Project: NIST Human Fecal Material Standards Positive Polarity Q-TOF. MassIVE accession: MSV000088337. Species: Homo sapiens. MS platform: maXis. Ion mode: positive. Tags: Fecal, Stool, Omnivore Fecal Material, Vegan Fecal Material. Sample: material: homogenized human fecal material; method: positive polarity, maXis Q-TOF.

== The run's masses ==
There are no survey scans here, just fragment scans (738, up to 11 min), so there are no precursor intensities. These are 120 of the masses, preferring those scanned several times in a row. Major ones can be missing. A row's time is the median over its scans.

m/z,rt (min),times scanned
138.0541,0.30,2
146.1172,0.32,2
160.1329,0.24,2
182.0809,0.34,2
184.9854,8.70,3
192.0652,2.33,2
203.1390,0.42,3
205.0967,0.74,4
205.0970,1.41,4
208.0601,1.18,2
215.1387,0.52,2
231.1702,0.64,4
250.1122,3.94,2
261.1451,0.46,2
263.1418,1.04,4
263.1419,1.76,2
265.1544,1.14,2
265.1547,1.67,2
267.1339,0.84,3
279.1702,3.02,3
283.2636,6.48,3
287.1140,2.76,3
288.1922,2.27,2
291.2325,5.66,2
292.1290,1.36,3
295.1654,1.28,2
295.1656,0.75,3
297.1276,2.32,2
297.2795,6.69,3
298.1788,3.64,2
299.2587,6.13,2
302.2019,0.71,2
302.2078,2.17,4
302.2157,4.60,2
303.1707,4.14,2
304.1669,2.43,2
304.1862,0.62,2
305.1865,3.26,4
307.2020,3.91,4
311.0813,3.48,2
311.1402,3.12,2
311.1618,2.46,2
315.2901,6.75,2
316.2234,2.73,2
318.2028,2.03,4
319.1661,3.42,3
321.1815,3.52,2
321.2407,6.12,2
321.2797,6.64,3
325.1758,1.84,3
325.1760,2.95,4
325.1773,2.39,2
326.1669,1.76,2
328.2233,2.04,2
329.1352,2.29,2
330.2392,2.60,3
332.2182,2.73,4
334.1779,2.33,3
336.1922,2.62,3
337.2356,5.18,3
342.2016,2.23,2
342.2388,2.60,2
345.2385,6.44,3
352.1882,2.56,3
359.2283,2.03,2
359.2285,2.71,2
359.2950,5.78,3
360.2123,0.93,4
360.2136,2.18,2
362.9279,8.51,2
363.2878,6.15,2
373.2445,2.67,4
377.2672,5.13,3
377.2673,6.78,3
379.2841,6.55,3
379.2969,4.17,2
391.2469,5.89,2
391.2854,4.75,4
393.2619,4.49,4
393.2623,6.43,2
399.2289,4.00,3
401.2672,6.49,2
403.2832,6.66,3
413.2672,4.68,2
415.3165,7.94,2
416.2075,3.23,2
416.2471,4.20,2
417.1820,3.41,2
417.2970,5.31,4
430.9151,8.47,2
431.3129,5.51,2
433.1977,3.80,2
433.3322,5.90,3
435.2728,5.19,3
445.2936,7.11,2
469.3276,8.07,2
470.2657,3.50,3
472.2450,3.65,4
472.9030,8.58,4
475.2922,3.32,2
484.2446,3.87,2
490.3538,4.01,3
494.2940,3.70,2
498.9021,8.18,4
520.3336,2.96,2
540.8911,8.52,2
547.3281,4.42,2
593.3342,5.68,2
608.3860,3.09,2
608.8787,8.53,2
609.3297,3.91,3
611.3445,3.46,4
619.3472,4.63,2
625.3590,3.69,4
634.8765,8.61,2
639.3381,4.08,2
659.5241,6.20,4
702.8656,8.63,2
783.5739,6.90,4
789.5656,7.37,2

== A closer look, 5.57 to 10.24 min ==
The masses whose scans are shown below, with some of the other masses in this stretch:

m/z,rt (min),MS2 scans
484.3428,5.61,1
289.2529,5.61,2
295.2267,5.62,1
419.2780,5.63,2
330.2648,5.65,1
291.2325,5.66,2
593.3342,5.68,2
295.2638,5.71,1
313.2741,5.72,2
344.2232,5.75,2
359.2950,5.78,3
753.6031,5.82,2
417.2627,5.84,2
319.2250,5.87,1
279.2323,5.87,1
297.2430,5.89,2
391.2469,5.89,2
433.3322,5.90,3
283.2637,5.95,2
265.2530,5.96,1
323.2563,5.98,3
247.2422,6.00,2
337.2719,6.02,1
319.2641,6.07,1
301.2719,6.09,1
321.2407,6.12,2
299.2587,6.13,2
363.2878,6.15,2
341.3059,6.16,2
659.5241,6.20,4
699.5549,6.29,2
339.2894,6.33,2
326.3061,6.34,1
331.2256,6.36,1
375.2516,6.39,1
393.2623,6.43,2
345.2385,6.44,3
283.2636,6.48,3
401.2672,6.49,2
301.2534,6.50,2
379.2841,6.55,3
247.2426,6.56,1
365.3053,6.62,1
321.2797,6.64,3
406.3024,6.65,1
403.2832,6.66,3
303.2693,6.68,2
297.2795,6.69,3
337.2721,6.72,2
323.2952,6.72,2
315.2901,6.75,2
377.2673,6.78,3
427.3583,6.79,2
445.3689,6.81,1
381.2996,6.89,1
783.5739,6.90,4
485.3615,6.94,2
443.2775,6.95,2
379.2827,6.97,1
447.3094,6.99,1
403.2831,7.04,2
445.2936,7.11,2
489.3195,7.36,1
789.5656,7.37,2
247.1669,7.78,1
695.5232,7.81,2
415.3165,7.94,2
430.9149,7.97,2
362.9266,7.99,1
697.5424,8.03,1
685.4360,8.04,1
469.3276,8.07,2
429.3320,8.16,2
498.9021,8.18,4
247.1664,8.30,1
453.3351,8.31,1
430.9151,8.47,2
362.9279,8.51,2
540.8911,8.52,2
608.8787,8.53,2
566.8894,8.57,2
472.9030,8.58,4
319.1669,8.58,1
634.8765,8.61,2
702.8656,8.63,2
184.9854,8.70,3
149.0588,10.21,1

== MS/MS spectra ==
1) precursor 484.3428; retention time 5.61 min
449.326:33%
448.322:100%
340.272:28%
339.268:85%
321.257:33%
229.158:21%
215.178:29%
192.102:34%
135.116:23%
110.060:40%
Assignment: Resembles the [M+H]+ spectrum of Phe-DCA (CC(CCC(=O)NC(Cc1ccccc1)C(=O)O)C1CCC2C3CCC4CC(O)CCC4(C)C3CC(O)C12C, m/z 540.3684); the precursor differs by -C3H4O. So [M+H]+ of C30H45NO4. Treat the relationship as a lead only.
Peak formulas, by exact mass: 110.060: C6H8NO+ | 135.116: C10H15+ | 192.102: C11H14NO2+ | 215.178: C16H23+ | 229.158: C16H21O+ | 321.257: C24H33+ | 339.268: C24H35O+ | 448.322: C30H42NO2+

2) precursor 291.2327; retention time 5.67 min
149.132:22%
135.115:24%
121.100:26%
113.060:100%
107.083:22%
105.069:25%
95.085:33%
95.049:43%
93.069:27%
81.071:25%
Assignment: The ion is C19H31O2+.
Peak formulas, by exact mass: 93.069: C7H9+ | 95.049: C6H7O+ | 95.085: C7H11+ | 105.069: C8H9+ | 113.060: C6H9O2+ | 121.100: C9H13+ | 149.132: C11H17+

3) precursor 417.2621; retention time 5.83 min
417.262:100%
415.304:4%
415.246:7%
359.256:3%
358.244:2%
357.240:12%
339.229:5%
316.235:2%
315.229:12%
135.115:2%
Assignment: Likely formula C23H38O5 ([M+Na]+, ion C23H38NaO5+).
Peak formulas, by exact mass: 135.115: C10H15+ | 417.262: precursor

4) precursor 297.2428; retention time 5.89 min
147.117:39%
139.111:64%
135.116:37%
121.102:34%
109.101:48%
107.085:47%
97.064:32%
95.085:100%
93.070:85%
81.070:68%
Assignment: The ion is C18H33O3+. Likely class: Fatty Acyls.
Peak formulas, by exact mass: 81.070: C6H9+ | 93.070: C7H9+ | 95.085: C7H11+ | 97.064: C6H9O+ | 107.085: C8H11+ | 109.101: C8H13+ | 121.102: C9H13+ | 135.116: C10H15+ | 139.111: C9H15O+ | 147.117: C11H15+

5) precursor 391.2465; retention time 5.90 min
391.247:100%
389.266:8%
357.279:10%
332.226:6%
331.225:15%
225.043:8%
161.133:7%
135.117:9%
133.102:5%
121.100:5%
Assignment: Mass differences fit C2H4O2 to 331.225. Fragments with one fitting formula: 161.133 C12H17+, 135.117 C10H15+.

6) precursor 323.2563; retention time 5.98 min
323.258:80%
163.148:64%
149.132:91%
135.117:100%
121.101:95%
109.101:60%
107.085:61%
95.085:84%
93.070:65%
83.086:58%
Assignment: Fragments with one fitting formula: 163.148 C12H19+, 149.132 C11H17+, 135.117 C10H15+, 121.101 C9H13+, 109.101 C8H13+, 107.085 C8H11+, 95.085 C7H11+, 93.070 C7H9+, 83.086 C6H11+.

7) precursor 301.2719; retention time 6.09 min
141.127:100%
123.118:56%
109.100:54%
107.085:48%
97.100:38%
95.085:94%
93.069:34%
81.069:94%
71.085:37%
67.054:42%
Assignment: Fragments with one fitting formula: 97.100 C7H13+, 95.085 C7H11+, 93.069 C7H9+, 81.069 C6H9+, 71.085 C5H11+, 67.054 C5H7+.

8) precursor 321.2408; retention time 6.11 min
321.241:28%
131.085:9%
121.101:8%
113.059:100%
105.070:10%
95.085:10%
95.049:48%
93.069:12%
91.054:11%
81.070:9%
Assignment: The ion is C18H34NaO3+. Likely class: Fatty Acyls. This ion alone may not settle the call.
Peak formulas, by exact mass: 81.070: C6H9+ | 91.054: C7H7+ | 93.069: C7H9+ | 95.049: C6H7O+ | 95.085: C7H11+ | 105.070: C8H9+ | 113.059: C6H9O2+ | 121.101: C9H13+ | 131.085: C10H11+ | 321.241: precursor

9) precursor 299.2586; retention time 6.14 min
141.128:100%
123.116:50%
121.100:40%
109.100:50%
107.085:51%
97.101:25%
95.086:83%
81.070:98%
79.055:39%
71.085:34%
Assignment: The ion is C18H35O3+. Likely class: Fatty Acyls.
Peak formulas, by exact mass: 71.085: C5H11+ | 79.055: C6H7+ | 81.070: C6H9+ | 95.086: C7H11+ | 97.101: C7H13+ | 107.085: C8H11+ | 109.100: C8H13+ | 121.100: C9H13+ | 123.116: C9H15+ | 141.128: C9H17O+

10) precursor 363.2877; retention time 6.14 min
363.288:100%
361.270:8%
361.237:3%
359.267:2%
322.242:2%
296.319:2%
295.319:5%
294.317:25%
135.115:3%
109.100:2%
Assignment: The ion is C21H40NaO3+. This ion alone may not settle the call.

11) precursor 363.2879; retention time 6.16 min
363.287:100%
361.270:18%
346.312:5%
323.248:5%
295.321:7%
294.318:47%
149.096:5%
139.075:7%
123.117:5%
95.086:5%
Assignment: The ion is C21H40NaO3+. This ion alone may not settle the call.

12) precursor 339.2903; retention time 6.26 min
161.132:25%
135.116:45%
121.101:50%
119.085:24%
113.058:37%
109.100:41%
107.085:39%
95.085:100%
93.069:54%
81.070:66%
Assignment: The ion is C21H39O3+.
Peak formulas, by exact mass: 81.070: C6H9+ | 93.069: C7H9+ | 95.085: C7H11+ | 107.085: C8H11+ | 109.100: C8H13+ | 119.085: C9H11+ | 121.101: C9H13+ | 135.116: C10H15+ | 161.132: C12H17+
Ranked candidates for C21H38O3 [M+H]+: 0.13 1,2-dihydroxyhenicosa-12,15-dien-4-one, CCCCCC=CCC=CCCCCCCCC(=O)CC(O)CO | 0.87 something else

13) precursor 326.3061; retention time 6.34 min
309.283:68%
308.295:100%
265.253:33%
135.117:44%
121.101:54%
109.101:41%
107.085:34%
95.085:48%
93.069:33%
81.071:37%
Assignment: A weak lead: NAE 18:1, C20H39NO2, [M+H]+.
Peak formulas, by exact mass: 81.071: C6H9+ | 93.069: C7H9+ | 95.085: C7H11+ | 107.085: C8H11+ | 109.101: C8H13+ | 121.101: C9H13+ | 135.117: C10H15+ | 265.253: C18H33O+ | 308.295: C20H38NO+

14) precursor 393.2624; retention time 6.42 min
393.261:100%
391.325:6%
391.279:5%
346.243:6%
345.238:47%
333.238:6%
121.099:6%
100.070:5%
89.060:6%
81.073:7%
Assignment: Ion formula probably C21H38NaO5+.
Peak formulas, by exact mass: 333.238: C19H34NaO3+ | 345.238: C20H34NaO3+ | 393.261: precursor

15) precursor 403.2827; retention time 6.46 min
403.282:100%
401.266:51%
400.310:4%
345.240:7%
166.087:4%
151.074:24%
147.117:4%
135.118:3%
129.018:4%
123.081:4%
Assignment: Ion formula probably C23H40NaO4+. A better scan would help confirm this.

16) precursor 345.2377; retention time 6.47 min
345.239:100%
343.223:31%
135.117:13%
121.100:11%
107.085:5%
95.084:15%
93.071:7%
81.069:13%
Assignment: Ion formula probably C20H34NaO3+.
Peak formulas, by exact mass: 81.069: C6H9+ | 95.084: C7H11+ | 107.085: C8H11+ | 121.100: C9H13+ | 135.117: C10H15+ | 345.239: precursor

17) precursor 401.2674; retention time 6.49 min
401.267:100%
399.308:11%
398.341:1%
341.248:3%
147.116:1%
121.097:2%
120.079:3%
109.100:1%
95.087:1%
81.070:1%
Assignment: Fragments with one fitting formula: 147.116 C11H15+, 109.100 C8H13+, 81.070 C6H9+.

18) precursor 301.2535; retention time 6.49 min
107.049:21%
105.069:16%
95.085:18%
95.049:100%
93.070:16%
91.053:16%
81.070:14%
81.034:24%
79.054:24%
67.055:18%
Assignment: The ion is C21H33O+.
Peak formulas, by exact mass: 67.055: C5H7+ | 79.054: C6H7+ | 81.034: C5H5O+ | 81.070: C6H9+ | 91.053: C7H7+ | 93.070: C7H9+ | 95.049: C6H7O+ | 95.085: C7H11+ | 105.069: C8H9+ | 107.049: C7H7O+
Ranked candidates: 0.44 2-[(1E,8Z,11Z)-heptadeca-1,8,11-trienyl]furan, CCCCCC=CCC=CCCCCCC=Cc1ccco1 as [M+H]+ | 0.09 1,4-Epoxy-16-hydroxyheneicos-1,3,12,14-tetraene, CCCCCC(O)C=CC=CCCCCCCCc1ccco1 as [M+H-H2O]+ | 0.47 something else

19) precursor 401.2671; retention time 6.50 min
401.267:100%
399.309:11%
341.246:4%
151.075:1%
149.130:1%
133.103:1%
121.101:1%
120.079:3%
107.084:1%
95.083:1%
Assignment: Mass differences fit C2H4O2 to 341.246. Fragments with one fitting formula: 121.101 C9H13+.

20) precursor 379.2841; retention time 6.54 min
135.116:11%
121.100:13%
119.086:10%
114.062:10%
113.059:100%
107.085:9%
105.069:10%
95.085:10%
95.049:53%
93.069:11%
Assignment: Likely formula C23H38O4 ([M+H]+, ion C23H39O4+).
Peak formulas, by exact mass: 93.069: C7H9+ | 95.049: C6H7O+ | 95.085: C7H11+ | 105.069: C8H9+ | 107.085: C8H11+ | 113.059: C6H9O2+ | 119.086: C9H11+ | 121.100: C9H13+ | 135.116: C10H15+
Ranked candidates for C23H38O4 [M+H]+: 0.49 Persenone A, CCCCCC=CCC=CCCCCCC=CC(=O)CC(O)COC(C)=O | 0.51 something else

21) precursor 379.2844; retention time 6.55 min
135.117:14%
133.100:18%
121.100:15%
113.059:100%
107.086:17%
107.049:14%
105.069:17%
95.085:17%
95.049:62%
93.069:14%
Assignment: Likely formula C23H38O4 ([M+H]+, ion C23H39O4+).
Peak formulas, by exact mass: 93.069: C7H9+ | 95.049: C6H7O+ | 95.085: C7H11+ | 105.069: C8H9+ | 107.049: C7H7O+ | 107.086: C8H11+ | 113.059: C6H9O2+ | 121.100: C9H13+ | 133.100: C10H13+ | 135.117: C10H15+
Ranked candidates for C23H38O4 [M+H]+: 0.49 Persenone A, CCCCCC=CCC=CCCCCCC=CC(=O)CC(O)COC(C)=O | 0.51 something else

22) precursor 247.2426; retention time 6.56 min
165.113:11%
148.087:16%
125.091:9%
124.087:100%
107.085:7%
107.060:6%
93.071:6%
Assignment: Ion formula probably C18H31+. May be an in-source fragment. Much of the strong signal is not assigned to this ion.

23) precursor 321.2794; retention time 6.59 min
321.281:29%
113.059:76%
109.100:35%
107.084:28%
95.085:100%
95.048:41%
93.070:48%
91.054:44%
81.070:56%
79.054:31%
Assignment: Likely formula C21H36O2 ([M+H]+, ion C21H37O2+).
Peak formulas, by exact mass: 79.054: C6H7+ | 81.070: C6H9+ | 91.054: C7H7+ | 93.070: C7H9+ | 95.048: C6H7O+ | 95.085: C7H11+ | 107.084: C8H11+ | 109.100: C8H13+ | 113.059: C6H9O2+ | 321.281: precursor

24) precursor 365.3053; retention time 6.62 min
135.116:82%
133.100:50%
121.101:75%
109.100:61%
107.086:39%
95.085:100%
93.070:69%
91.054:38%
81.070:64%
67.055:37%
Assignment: The ion is C23H41O3+.
Peak formulas, by exact mass: 81.070: C6H9+ | 91.054: C7H7+ | 93.070: C7H9+ | 95.085: C7H11+ | 107.086: C8H11+ | 109.100: C8H13+ | 121.101: C9H13+ | 133.100: C10H13+ | 135.116: C10H15+

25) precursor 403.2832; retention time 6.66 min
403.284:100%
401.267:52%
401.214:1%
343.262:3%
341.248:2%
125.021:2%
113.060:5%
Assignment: Likely formula C23H40O4 ([M+Na]+, ion C23H40NaO4+).

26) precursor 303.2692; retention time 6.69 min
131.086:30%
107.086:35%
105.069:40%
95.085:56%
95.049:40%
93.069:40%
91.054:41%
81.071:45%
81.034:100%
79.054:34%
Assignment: Appears at about the same time as scan 23, and the two masses fit one molecule, C21H36O2, as [M+H]+ there and [M+H-H2O]+ here. That would make the ion C21H35O+.
Peak formulas, by exact mass: 79.054: C6H7+ | 81.034: C5H5O+ | 81.071: C6H9+ | 91.054: C7H7+ | 93.069: C7H9+ | 95.049: C6H7O+ | 95.085: C7H11+ | 105.069: C8H9+ | 107.086: C8H11+ | 131.086: C10H11+
Ranked candidates for C21H34O [M+H]+: 0.11 2-[(8Z,11Z)-heptadeca-8,11-dienyl]furan, CCCCCC=CCC=CCCCCCCCc1ccco1 | 0.89 something else

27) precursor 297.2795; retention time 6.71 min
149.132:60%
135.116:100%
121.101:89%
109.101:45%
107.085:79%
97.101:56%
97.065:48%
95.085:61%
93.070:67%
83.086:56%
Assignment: Likely formula C19H36O2 ([M+H]+, ion C19H37O2+). Likely class: Fatty Acyls.
Peak formulas, by exact mass: 83.086: C6H11+ | 93.070: C7H9+ | 95.085: C7H11+ | 97.065: C6H9O+ | 97.101: C7H13+ | 107.085: C8H11+ | 109.101: C8H13+ | 121.101: C9H13+ | 135.116: C10H15+ | 149.132: C11H17+

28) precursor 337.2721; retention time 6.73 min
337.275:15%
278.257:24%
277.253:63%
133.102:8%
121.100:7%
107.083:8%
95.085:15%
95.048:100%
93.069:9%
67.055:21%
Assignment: Likely formula C19H38O3 ([M+Na]+, ion C19H38NaO3+). Likely class: Fatty Acyls. This ion alone may not settle the call.
Peak formulas, by exact mass: 67.055: C5H7+ | 93.069: C7H9+ | 95.048: C6H7O+ | 95.085: C7H11+ | 121.100: C9H13+ | 277.253: C19H33O+

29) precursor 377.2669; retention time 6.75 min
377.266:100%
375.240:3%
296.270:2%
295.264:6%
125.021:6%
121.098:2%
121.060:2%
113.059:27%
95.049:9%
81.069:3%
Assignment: Ion formula probably C21H38NaO4+. This spectrum alone may not be enough to confirm it.
Peak formulas, by exact mass: 81.069: C6H9+ | 95.049: C6H7O+ | 113.059: C6H9O2+ | 125.021: C4H6NaO3+ | 295.264: C19H35O2+ | 377.266: precursor

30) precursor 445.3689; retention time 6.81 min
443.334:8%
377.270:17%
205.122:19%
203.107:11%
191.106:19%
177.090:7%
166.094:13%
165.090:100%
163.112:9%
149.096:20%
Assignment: The ion is C29H49O3+. Likely class: Prenol lipids.
Peak formulas, by exact mass: 149.096: C10H13O+ | 163.112: C11H15O+ | 165.090: C10H13O2+ | 177.090: C11H13O2+ | 191.106: C12H15O2+ | 203.107: C13H15O2+ | 205.122: C13H17O2+

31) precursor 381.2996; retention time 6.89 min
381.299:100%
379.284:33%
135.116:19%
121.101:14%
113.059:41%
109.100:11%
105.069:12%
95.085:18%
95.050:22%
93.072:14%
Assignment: Ion formula probably C23H41O4+.
Peak formulas, by exact mass: 95.050: C6H7O+ | 95.085: C7H11+ | 105.069: C8H9+ | 109.100: C8H13+ | 113.059: C6H9O2+ | 121.101: C9H13+ | 135.116: C10H15+ | 381.299: precursor

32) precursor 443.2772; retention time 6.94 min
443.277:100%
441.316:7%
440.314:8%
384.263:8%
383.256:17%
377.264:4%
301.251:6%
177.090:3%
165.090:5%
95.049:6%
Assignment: Likely formula C25H40O5 ([M+Na]+, ion C25H40NaO5+).
Peak formulas, by exact mass: 95.049: C6H7O+ | 165.090: C10H13O2+ | 177.090: C11H13O2+ | 301.251: C21H33O+ | 377.264: C21H38NaO4+ | 443.277: precursor

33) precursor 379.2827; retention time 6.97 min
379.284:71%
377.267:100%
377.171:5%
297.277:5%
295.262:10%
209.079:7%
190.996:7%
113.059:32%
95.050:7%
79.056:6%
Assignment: Fragments with one fitting formula: 95.050 C6H7O+. Candidate ion formulas, none certain: C23H39O4+, score 0.33; C21H40NaO4+, score 0.10.

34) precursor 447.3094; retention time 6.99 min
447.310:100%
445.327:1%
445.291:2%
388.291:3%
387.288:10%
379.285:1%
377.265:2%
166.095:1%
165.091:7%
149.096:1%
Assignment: Mass differences fit C2H4O2 to 387.288. Fragments with one fitting formula: 149.096 C10H13O+.

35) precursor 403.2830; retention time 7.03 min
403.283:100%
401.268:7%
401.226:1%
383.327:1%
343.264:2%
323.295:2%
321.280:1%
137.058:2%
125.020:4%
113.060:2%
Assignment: Fragments with one fitting formula: 113.060 C6H9O2+.

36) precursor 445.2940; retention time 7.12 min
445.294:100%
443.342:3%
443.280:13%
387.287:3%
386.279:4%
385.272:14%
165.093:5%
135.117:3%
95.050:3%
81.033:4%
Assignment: Mass differences fit C2H4O2 to 385.272. Fragments with one fitting formula: 135.117 C10H15+.

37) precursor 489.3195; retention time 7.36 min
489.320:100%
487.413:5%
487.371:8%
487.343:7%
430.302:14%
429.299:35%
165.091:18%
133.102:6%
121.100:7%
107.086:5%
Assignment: Likely formula C27H46O6 ([M+Na]+, ion C27H46NaO6+). Likely class: Prenol lipids.
Peak formulas, by exact mass: 107.086: C8H11+ | 121.100: C9H13+ | 133.102: C10H13+ | 165.091: C10H13O2+ | 429.299: C27H41O4+ | 489.320: precursor
Ranked candidates for C27H46O6 [M+Na]+: 0.09 CC(=O)OCCC(CCCC1(C)C(C)CCC2(C)C(COC(C)=O)CCCC12)COC(C)=O (in silico) | 0.04 CC(=O)OCCCC(CCC1(C)C(C)CCC2(C)C(COC(C)=O)CCCC12)COC(C)=O (in silico) | 0.87 something else

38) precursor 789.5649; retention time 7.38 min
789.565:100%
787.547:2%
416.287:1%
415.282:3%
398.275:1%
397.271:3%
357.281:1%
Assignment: Likely CC(CCC(=O)O)C1CCC2C3C(O)CC4CC(OC(=O)CCC(C)C5CCC6C7CCC8CC(O)CCC8(C)C7CC(O)C56C)CCC4(C)C3CCC12C or a close isomer (C48H78O7, [M+Na]+). Likely class: Steroids and steroid derivatives.
Ranked candidates for C48H78O7 [M+Na]+: 0.18 CC(CCC(=O)O)C1CCC2C3C(O)CC4CC(OC(=O)CCC(C)C5CCC6C7CCC8CC(O)CCC8(C)C7CC(O)C56C)CCC4(C)C3CCC12C | 0.10 CC(CCC(=O)OC1CCC2(C)C(CCC3C2CC(O)C2(C)C(C(C)CCC(=O)O)CCC32)C1)C1CCC2C3CCC4CC(O)CCC4(C)C3CC(O)C12C | 0.07 CC(CCC(=O)OC1CCC2(C)C(C1)CC(O)C1C2CCC2(C)C(C(C)CCC(=O)O)CCC12)C1CCC2C3C(O)CC4CC(O)CCC4(C)C3CCC12C | 0.04 CC(CCC(=O)OC1CC2CC(O)CCC2(C)C2CCC3(C)C(C(C)CCC(=O)O)CCC3C12)C1CCC2C3C(O)CC4CC(O)CCC4(C)C3CCC12C | 0.03 CC(CCC(=O)OC1CCC2(C)C(CCC3C2CC(O)C2(C)C(C(C)CCC(=O)O)CCC32)C1)C1CCC2C3C(O)CC4CC(O)CCC4(C)C3CCC12C | 0.58 something else

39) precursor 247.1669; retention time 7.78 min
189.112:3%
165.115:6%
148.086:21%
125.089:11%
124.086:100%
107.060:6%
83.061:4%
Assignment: Ion formula probably C12H19N6+.
Peak formulas, by exact mass: 107.060: C6H7N2+ | 124.086: C6H10N3+ | 148.086: C8H10N3+

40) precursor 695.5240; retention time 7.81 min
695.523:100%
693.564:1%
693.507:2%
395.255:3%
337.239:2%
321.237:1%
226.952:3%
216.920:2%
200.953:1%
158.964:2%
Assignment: Ion formula probably C42H72NaO6+.

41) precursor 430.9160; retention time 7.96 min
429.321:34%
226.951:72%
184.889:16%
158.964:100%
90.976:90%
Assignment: Likely salt cluster ion.

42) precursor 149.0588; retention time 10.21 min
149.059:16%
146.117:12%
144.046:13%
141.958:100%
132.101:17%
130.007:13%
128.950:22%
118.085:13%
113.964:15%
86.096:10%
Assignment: Fragments with one fitting formula: 86.096 C5H12N+.

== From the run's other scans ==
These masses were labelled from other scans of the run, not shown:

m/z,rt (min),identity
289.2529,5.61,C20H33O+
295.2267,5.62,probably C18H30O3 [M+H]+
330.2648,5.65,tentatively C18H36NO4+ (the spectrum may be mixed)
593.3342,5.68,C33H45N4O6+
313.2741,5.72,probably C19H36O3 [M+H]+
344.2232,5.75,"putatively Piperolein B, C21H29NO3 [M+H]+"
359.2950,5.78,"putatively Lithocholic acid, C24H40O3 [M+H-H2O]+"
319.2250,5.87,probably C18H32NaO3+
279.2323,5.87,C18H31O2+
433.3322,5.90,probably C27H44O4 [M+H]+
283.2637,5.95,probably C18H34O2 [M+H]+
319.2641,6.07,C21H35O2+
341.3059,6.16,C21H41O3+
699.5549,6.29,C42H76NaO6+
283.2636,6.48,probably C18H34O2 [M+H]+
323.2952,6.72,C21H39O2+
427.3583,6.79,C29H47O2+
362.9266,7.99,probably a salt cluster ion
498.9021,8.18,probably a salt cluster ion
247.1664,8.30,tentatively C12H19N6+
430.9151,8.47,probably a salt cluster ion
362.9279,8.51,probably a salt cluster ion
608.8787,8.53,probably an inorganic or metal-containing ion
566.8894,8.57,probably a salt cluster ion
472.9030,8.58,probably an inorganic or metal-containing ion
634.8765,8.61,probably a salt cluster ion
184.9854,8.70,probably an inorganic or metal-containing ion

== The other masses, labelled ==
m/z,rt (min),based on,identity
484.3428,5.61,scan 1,probably C30H45NO4 [M+H]+
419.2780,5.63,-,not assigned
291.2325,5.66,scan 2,C19H31O2+
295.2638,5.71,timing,probably [M+H-H2O]+ of the molecule that gives 313.2741 (C19H36O3)
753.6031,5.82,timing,probably [2M+H]+ of the molecule that gives 359.2950 (putatively Lithocholic acid)
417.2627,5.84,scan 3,probably C23H38O5 [M+Na]+
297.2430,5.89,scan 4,C18H33O3+
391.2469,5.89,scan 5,not assigned
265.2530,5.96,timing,probably [M+H-H2O]+ of the molecule that gives 283.2637 (C18H34O2)
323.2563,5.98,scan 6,not assigned
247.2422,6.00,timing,probably [M+H-2H2O]+ of the molecule that gives 283.2637 (C18H34O2)
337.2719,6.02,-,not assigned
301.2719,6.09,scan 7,not assigned
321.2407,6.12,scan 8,probably C18H34NaO3+
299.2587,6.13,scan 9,C18H35O3+
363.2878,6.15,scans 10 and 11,probably C21H40NaO3+
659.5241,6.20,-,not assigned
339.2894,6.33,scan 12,C21H39O3+
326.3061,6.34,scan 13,"tentatively NAE 18:1, C20H39NO2 [M+H]+"
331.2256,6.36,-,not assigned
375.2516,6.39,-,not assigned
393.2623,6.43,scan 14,tentatively C21H38NaO5+
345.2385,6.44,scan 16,tentatively C20H34NaO3+
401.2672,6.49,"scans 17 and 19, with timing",probably [M+Na]+ of the molecule that gives 379.2841 (C23H38O4)
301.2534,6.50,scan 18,C21H33O+
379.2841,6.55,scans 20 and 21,probably C23H38O4 [M+H]+
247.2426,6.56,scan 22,tentatively C18H31+ (the spectrum may be mixed)
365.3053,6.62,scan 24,C23H41O3+
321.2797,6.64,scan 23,probably C21H36O2 [M+H]+
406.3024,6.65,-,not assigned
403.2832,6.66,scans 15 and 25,probably C23H40O4 [M+Na]+
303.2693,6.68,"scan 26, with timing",probably [M+H-H2O]+ of the molecule that gives 321.2797 (C21H36O2)
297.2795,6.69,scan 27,probably C19H36O2 [M+H]+
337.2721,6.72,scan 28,probably C19H38O3 [M+Na]+
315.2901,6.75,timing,probably [M+H]+ of the molecule that gives 337.2721 (C19H38O3)
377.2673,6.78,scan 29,tentatively C21H38NaO4+
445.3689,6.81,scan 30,C29H49O3+
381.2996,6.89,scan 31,tentatively C23H41O4+
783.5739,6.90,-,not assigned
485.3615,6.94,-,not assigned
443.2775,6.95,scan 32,probably C25H40O5 [M+Na]+
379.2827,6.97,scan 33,not assigned
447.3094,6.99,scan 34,not assigned
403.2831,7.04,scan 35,not assigned
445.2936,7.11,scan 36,not assigned
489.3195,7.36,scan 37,probably C27H46O6 [M+Na]+
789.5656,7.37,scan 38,"likely CC(CCC(=O)O)C1CCC2C3C(O)CC4CC(OC(=O)CCC(C)C5CCC6C7CCC8CC(O)CCC8(C)C7CC(O)C56C)CCC4(C)C3CCC12C or an isomer, C48H78O7 [M+Na]+"
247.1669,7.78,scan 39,tentatively C12H19N6+
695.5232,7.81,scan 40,tentatively C42H72NaO6+
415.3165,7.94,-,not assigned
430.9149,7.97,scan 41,probably a salt cluster ion
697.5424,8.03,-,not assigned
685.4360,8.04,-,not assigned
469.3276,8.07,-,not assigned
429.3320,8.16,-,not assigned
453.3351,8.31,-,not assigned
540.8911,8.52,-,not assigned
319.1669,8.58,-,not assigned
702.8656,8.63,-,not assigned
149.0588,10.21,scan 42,not assigned

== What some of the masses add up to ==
- At 5.72 min, 2 masses probably come from one molecule, C19H36O3: 313.2741 [M+H]+ and 295.2638 [M+H-H2O]+.
- At 5.78 min, 2 masses probably come from one molecule, putatively Lithocholic acid (C24H40O3): 359.2950 [M+H-H2O]+ and 753.6031 [2M+H]+.
- At 5.95 min, 3 masses probably come from one molecule, C18H34O2: 283.2637 [M+H]+, 265.2530 [M+H-H2O]+ and 247.2422 [M+H-2H2O]+.
- At 6.55 min, 2 masses probably come from one molecule, C23H38O4: 379.2841 [M+H]+ and 401.2672 [M+Na]+.
- At 6.64 min, 2 masses probably come from one molecule, C21H36O2: 321.2797 [M+H]+ and 303.2693 [M+H-H2O]+.
- At 6.72 min, 2 masses probably come from one molecule, C19H38O3: 337.2721 [M+Na]+ and 315.2901 [M+H]+.